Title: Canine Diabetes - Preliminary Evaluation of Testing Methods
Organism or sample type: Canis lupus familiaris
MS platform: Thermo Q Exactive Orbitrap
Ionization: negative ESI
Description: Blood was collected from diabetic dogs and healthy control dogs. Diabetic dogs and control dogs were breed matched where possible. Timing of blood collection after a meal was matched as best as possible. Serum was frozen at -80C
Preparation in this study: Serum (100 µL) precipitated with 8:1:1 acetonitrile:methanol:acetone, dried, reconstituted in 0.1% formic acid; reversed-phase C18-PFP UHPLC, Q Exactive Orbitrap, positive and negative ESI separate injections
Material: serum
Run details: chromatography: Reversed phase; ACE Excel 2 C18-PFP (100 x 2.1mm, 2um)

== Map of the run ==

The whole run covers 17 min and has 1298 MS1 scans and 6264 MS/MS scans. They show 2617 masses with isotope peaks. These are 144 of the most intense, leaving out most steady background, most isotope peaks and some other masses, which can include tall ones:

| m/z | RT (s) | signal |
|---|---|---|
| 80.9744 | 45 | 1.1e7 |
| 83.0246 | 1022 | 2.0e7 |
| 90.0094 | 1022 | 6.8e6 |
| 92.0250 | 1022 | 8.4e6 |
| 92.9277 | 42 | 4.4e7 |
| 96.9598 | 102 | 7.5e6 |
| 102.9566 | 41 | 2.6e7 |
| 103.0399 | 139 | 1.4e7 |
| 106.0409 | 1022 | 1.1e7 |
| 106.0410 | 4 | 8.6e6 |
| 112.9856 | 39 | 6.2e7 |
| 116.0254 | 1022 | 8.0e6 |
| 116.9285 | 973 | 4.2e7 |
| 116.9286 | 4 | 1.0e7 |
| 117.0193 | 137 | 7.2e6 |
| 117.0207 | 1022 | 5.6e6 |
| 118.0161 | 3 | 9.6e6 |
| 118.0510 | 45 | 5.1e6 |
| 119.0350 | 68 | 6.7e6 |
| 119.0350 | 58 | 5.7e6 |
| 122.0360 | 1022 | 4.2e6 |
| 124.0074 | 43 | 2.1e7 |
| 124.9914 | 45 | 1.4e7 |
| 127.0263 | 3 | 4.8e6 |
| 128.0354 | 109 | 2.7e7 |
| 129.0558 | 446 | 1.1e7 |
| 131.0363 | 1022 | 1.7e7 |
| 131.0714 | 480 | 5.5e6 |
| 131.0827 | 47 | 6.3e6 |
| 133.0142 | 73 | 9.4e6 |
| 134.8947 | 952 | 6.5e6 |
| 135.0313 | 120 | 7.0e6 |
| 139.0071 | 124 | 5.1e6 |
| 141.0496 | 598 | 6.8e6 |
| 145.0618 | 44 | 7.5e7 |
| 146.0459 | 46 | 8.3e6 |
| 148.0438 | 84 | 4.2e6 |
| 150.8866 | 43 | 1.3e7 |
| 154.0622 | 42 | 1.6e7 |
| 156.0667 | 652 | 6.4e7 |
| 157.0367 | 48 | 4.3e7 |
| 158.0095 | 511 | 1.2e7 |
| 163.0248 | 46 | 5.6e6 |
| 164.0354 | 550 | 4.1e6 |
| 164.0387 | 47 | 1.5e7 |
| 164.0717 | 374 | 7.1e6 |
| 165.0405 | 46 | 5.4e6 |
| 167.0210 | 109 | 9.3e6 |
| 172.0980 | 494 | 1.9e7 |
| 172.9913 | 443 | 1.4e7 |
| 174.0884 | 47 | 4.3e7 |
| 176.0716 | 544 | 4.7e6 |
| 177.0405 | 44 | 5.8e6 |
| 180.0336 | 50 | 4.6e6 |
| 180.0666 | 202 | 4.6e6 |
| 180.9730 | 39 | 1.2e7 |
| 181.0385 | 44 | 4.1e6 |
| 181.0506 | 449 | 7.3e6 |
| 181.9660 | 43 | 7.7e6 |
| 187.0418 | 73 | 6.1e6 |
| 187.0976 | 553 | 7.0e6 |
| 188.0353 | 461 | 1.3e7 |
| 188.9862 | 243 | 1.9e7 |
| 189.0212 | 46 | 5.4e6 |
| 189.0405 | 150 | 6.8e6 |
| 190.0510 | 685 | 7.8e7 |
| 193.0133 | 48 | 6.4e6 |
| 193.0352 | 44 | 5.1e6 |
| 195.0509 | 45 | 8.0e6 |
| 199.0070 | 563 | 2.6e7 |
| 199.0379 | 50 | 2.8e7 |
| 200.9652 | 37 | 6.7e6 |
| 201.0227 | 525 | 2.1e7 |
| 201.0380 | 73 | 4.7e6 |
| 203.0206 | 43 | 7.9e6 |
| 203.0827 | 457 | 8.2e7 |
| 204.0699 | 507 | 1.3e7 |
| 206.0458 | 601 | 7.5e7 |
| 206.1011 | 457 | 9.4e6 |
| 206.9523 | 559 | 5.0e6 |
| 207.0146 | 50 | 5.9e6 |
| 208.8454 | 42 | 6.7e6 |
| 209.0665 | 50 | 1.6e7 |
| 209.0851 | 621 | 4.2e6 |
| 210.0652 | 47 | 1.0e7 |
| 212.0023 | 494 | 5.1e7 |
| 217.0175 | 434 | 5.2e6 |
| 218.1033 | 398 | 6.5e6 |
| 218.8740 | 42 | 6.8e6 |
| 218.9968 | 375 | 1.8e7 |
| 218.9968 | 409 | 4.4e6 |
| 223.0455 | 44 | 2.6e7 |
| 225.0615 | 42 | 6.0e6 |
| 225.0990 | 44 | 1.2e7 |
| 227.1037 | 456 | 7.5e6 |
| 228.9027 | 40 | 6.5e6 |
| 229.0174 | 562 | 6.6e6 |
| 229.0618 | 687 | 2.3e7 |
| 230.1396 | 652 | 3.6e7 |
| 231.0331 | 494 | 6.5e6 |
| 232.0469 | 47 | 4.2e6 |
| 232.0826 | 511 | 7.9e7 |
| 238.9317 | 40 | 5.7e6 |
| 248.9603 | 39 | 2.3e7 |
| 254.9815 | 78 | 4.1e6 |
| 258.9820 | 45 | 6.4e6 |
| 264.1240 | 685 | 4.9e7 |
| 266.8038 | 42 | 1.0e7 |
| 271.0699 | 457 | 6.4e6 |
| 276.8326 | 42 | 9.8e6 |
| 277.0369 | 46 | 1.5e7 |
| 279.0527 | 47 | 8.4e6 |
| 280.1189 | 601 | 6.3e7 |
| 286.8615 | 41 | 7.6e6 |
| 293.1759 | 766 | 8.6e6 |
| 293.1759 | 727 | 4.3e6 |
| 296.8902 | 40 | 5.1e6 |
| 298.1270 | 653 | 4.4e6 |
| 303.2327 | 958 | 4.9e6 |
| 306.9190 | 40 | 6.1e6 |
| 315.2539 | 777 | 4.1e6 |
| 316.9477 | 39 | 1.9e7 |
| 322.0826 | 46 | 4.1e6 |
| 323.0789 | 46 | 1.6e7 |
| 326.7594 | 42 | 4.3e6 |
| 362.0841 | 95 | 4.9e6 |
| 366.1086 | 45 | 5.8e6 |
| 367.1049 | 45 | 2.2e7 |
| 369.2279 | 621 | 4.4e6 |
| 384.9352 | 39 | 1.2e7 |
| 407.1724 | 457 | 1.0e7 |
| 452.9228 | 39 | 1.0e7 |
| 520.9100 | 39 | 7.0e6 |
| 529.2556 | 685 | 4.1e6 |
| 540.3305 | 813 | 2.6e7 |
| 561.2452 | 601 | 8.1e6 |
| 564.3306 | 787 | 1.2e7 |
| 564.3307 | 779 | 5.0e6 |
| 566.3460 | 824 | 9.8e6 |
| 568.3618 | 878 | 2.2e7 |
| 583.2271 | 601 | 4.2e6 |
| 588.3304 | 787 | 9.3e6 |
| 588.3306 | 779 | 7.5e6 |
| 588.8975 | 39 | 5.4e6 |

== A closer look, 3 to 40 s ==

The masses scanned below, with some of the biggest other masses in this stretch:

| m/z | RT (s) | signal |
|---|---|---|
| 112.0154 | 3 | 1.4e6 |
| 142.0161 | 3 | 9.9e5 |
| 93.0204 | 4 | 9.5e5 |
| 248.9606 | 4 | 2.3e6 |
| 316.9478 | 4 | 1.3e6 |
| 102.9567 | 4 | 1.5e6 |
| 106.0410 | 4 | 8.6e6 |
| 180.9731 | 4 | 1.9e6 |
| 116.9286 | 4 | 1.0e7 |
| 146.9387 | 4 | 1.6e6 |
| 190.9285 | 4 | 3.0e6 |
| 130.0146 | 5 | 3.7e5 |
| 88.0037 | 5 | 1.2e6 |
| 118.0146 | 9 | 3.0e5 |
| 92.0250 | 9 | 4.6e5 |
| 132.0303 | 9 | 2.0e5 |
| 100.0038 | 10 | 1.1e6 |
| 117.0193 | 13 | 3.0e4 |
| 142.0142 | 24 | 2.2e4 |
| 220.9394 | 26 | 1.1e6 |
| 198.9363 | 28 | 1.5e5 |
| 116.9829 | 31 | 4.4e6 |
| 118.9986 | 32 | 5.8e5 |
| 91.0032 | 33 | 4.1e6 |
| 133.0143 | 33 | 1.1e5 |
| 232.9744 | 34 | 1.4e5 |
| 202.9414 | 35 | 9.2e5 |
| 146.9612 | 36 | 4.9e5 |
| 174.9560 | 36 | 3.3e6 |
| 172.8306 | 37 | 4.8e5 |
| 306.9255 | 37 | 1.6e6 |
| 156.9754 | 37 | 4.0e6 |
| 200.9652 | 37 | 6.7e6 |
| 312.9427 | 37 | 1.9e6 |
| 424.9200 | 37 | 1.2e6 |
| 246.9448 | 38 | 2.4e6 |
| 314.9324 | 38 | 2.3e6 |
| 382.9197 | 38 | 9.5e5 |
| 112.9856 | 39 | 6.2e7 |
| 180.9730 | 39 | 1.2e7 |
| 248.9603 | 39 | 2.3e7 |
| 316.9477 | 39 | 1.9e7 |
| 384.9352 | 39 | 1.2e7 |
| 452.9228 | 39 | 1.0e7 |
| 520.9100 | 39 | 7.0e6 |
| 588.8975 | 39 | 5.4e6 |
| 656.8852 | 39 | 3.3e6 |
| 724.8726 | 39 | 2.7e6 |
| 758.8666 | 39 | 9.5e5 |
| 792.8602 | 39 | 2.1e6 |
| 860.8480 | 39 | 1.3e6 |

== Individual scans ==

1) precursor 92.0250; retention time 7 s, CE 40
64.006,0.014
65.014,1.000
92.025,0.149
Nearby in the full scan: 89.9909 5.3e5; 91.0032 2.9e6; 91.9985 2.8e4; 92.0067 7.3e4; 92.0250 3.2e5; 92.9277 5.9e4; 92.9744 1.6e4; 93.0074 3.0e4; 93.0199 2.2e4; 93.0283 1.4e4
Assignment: C4H2N3-; most likely C4H3N3 as [M-H]-. No structure assigned. Estimated probability 0.99. Likely class: Organonitrogen compounds.
Possible structures for C4H3N3 [M-H]- (probability):
  2-(aminomethylidene)propanedinitrile, N#CC(C#N)=CN, p=0.29
  2-aminobut-2-enedinitrile, N#CC=C(N)C#N, p=0.05
  1H-pyrazole-4-carbonitrile, N#Cc1cn[nH]c1, p=0.04
  other, p=0.62
Peak assignments:
  92.025 precursor
  65.014 C3HN2- (loss of HCN)

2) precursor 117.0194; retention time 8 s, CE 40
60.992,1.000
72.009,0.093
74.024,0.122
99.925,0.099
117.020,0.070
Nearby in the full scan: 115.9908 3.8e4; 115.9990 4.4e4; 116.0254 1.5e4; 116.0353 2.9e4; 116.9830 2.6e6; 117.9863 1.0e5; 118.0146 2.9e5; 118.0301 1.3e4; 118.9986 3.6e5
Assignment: The ion is C4H5O4-. Estimated probability 0.97.
Peak assignments:
  117.020 precursor
  60.992 CHO3- (loss of C3H4O)

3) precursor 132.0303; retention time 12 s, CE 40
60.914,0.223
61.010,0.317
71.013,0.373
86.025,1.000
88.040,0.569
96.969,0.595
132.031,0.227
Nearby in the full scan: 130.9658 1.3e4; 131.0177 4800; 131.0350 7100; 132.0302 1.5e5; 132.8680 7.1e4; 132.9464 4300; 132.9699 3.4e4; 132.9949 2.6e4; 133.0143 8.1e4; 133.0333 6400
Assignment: The ion is C4H6NO4-. Estimated probability 1.00.
Peak assignments:
  132.031 precursor
  88.040 C3H6NO2- (loss of CO2)
  86.025 C3H4NO2- (loss of CH2O2)
  71.013 C3H3O2- (loss of CH3NO2)

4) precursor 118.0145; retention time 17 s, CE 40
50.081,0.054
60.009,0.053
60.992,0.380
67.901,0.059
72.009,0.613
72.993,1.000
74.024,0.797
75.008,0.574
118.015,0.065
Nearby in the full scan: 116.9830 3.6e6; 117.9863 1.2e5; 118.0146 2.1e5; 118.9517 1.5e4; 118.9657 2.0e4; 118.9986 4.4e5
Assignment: The ion is C3H4NO4-. Estimated probability 1.00.
Peak assignments:
  118.015 precursor
  75.008 C2H3O3- (loss of HNCO)
  74.024 C2H4NO2- (loss of CO2)
  72.993 C2HO3- (loss of CH3NO)
  72.009 C2H2NO2- (loss of CH2O2)
  60.992 CHO3- (loss of C2H3NO)
  60.009 CH2NO2- (loss of C2H2O2)

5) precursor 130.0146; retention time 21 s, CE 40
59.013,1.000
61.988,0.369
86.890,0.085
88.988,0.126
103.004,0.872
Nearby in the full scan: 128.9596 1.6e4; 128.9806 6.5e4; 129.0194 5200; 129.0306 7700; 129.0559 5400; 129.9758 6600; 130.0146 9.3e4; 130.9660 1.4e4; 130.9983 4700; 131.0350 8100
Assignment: The ion is C4H4NO4-. Estimated probability 0.98.
Peak assignments:
  103.004 C3H3O4- (loss of HCN)
  88.988 C2HO4- (loss of C2H3N)
  59.013 C2H3O2- (loss of C2HNO2)

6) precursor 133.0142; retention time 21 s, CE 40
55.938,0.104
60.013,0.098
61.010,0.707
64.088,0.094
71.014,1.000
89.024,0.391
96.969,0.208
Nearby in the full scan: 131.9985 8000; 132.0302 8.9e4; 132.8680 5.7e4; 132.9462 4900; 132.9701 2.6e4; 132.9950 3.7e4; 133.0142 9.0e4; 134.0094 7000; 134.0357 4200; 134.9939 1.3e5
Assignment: The ion is C4H5O5-. Estimated probability 1.00.
Peak assignments:
  89.024 C3H5O3- (loss of CO2)
  71.014 C3H3O2- (loss of CH2O3)

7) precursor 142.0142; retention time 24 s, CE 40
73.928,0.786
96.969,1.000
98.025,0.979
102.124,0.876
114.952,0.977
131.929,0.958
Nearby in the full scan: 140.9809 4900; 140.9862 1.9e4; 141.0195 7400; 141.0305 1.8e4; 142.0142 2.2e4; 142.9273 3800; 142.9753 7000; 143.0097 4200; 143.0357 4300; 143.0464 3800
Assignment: Likely inorganic or metal-containing ion. Estimated probability 0.65.

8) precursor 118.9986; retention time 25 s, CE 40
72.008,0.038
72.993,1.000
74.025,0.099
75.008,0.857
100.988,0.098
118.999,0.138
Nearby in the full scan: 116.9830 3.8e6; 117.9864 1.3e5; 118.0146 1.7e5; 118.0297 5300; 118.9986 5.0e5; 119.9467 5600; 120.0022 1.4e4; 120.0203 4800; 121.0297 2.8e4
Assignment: The ion is C3H3O5-. Estimated probability 1.00.
Peak assignments:
  118.999 precursor
  100.988 C3HO4- (loss of H2O)
  75.008 C2H3O3- (loss of CO2)
  72.993 C2HO3- (loss of CH2O2)

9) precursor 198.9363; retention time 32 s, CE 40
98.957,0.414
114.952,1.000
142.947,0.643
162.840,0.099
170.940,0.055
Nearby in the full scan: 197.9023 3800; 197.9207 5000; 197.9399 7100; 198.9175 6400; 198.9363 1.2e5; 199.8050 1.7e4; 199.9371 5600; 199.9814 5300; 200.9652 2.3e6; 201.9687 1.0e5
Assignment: Likely inorganic or metal-containing ion. Estimated probability 0.80.

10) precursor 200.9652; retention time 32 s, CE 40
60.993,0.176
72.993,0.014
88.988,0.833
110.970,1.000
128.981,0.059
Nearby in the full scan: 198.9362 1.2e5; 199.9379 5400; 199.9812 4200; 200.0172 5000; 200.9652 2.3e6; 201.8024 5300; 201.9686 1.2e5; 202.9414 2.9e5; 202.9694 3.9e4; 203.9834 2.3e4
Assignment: Likely inorganic or metal-containing ion. Estimated probability 0.80.

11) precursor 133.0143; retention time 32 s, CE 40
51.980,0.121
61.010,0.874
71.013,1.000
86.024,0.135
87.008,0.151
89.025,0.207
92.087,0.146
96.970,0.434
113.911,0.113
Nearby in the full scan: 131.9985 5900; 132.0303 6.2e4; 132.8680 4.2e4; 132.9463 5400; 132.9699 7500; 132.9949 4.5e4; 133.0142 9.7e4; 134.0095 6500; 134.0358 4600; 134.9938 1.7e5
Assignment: The ion is C4H5O5-. The spectrum may be mixed.

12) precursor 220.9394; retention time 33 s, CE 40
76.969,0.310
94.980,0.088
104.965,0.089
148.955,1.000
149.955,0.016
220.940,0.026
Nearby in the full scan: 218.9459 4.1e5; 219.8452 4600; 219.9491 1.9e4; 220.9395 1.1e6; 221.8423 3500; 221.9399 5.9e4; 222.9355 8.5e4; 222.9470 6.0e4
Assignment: Likely inorganic or metal-containing ion. Estimated probability 0.80.

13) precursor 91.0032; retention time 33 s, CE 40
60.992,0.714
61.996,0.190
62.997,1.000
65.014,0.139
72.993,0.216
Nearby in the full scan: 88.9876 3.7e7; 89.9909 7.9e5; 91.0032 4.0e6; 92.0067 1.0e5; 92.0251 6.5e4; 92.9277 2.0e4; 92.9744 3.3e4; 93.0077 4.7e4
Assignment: Neutral losses: H2O to 72.993, CH2O to 60.992. Formula: undetermined. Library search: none.

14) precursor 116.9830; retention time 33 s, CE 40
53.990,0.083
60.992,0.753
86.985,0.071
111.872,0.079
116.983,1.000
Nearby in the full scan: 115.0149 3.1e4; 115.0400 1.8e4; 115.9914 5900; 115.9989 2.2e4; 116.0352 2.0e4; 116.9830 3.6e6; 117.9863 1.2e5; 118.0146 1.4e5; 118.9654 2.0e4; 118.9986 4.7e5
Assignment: C3HO5-; most likely C3H2O5 as [M-H]-. No structure assigned. Estimated probability 0.78. Likely class: Carboxylic acids and derivatives.
Possible structures for C3H2O5 [M-H]- (probability):
  Mesoxalic acid, O=C(O)C(=O)C(=O)O, p=0.27
  other, p=0.73
Peak assignments:
  116.983 precursor
  60.992 CHO3- (loss of C2O2)

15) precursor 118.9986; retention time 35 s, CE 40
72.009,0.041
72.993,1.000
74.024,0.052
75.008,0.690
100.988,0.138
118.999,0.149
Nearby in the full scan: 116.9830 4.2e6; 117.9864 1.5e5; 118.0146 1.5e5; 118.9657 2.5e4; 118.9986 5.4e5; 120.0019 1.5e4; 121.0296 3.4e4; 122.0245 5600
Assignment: The ion is C3H3O5-. Estimated probability 1.00.
Peak assignments:
  118.999 precursor
  100.988 C3HO4- (loss of H2O)
  75.008 C2H3O3- (loss of CO2)
  72.993 C2HO3- (loss of CH2O2)

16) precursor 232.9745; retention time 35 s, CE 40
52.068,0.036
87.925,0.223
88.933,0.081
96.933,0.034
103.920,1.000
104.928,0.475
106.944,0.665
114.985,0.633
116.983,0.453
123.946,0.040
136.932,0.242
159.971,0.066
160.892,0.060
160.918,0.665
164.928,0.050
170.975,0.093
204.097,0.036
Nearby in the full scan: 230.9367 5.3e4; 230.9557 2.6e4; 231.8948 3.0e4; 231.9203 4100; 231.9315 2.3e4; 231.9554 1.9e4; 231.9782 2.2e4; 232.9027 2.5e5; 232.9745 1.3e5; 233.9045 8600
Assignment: Likely inorganic or metal-containing ion. Estimated probability 0.80. The spectrum may be mixed.

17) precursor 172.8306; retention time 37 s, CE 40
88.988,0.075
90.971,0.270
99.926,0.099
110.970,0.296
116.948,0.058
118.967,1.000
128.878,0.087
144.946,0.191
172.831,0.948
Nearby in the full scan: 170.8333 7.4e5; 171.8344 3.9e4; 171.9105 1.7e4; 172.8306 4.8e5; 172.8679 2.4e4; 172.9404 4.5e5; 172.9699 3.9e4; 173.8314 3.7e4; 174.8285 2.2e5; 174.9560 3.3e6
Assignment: Likely inorganic or metal-containing ion. Estimated probability 0.65. The spectrum may be mixed.

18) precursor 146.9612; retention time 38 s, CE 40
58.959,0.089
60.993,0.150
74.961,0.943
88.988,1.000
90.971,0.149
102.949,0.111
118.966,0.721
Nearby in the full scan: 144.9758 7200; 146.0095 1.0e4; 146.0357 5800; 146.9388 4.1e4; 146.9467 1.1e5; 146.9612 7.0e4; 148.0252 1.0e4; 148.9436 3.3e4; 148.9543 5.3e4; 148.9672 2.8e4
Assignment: Likely inorganic or metal-containing ion. Estimated probability 0.80. The spectrum may be mixed.

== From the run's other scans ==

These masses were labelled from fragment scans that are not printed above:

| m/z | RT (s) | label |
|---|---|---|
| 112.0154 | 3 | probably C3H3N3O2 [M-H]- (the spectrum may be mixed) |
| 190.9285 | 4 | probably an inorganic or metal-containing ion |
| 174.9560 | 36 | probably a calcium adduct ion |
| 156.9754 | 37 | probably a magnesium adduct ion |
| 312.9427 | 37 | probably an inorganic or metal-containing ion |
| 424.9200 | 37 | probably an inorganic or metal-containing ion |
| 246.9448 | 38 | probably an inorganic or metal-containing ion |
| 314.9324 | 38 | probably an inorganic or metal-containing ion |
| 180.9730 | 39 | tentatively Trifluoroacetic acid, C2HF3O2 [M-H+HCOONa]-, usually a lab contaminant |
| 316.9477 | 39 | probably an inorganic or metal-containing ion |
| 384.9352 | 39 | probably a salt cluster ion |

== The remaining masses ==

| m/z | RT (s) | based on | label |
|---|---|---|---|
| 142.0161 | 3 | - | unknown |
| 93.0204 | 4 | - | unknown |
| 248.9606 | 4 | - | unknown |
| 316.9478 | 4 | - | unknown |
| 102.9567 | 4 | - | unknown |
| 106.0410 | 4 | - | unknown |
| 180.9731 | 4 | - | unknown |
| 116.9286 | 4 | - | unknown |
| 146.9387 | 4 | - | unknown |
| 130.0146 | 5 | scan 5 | C4H4NO4- |
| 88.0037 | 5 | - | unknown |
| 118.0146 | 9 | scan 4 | C3H4NO4- |
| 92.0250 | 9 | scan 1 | probably C4H3N3 [M-H]- |
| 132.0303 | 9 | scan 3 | C4H6NO4- |
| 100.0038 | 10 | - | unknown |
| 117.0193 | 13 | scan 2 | C4H5O4- |
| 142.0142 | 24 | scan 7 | probably an inorganic or metal-containing ion |
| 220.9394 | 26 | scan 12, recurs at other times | probably an inorganic or metal-containing ion (perhaps background, or a peak's tail) |
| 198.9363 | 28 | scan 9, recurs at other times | probably an inorganic or metal-containing ion (perhaps background, or a peak's tail) |
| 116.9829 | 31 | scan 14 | probably C3H2O5 [M-H]- |
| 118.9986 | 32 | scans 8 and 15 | C3H3O5- |
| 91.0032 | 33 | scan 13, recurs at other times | unknown (perhaps background, or a peak's tail) |
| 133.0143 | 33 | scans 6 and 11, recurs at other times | C4H5O5- (perhaps background, or a peak's tail) |
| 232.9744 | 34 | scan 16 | probably an inorganic or metal-containing ion |
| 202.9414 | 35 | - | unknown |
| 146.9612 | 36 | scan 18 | probably an inorganic or metal-containing ion |
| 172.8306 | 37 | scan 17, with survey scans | probably an isotope peak of 170.8333 |
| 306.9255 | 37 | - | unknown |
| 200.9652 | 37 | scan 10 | probably an inorganic or metal-containing ion |
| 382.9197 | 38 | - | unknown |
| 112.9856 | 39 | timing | probably [M-H]- of the molecule that gives 180.9730 (tentatively Trifluoroacetic acid), usually a lab contaminant |
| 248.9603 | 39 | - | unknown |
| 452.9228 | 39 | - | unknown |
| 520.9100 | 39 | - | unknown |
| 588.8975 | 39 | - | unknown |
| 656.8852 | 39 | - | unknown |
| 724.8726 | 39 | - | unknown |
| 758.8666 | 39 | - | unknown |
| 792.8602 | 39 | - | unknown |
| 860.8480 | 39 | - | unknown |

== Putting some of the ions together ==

- At 39 s, 2 masses probably come from one molecule, tentatively Trifluoroacetic acid (C2HF3O2), usually a lab contaminant: 180.9730 [M-H+HCOONa]- and 112.9856 [M-H]-.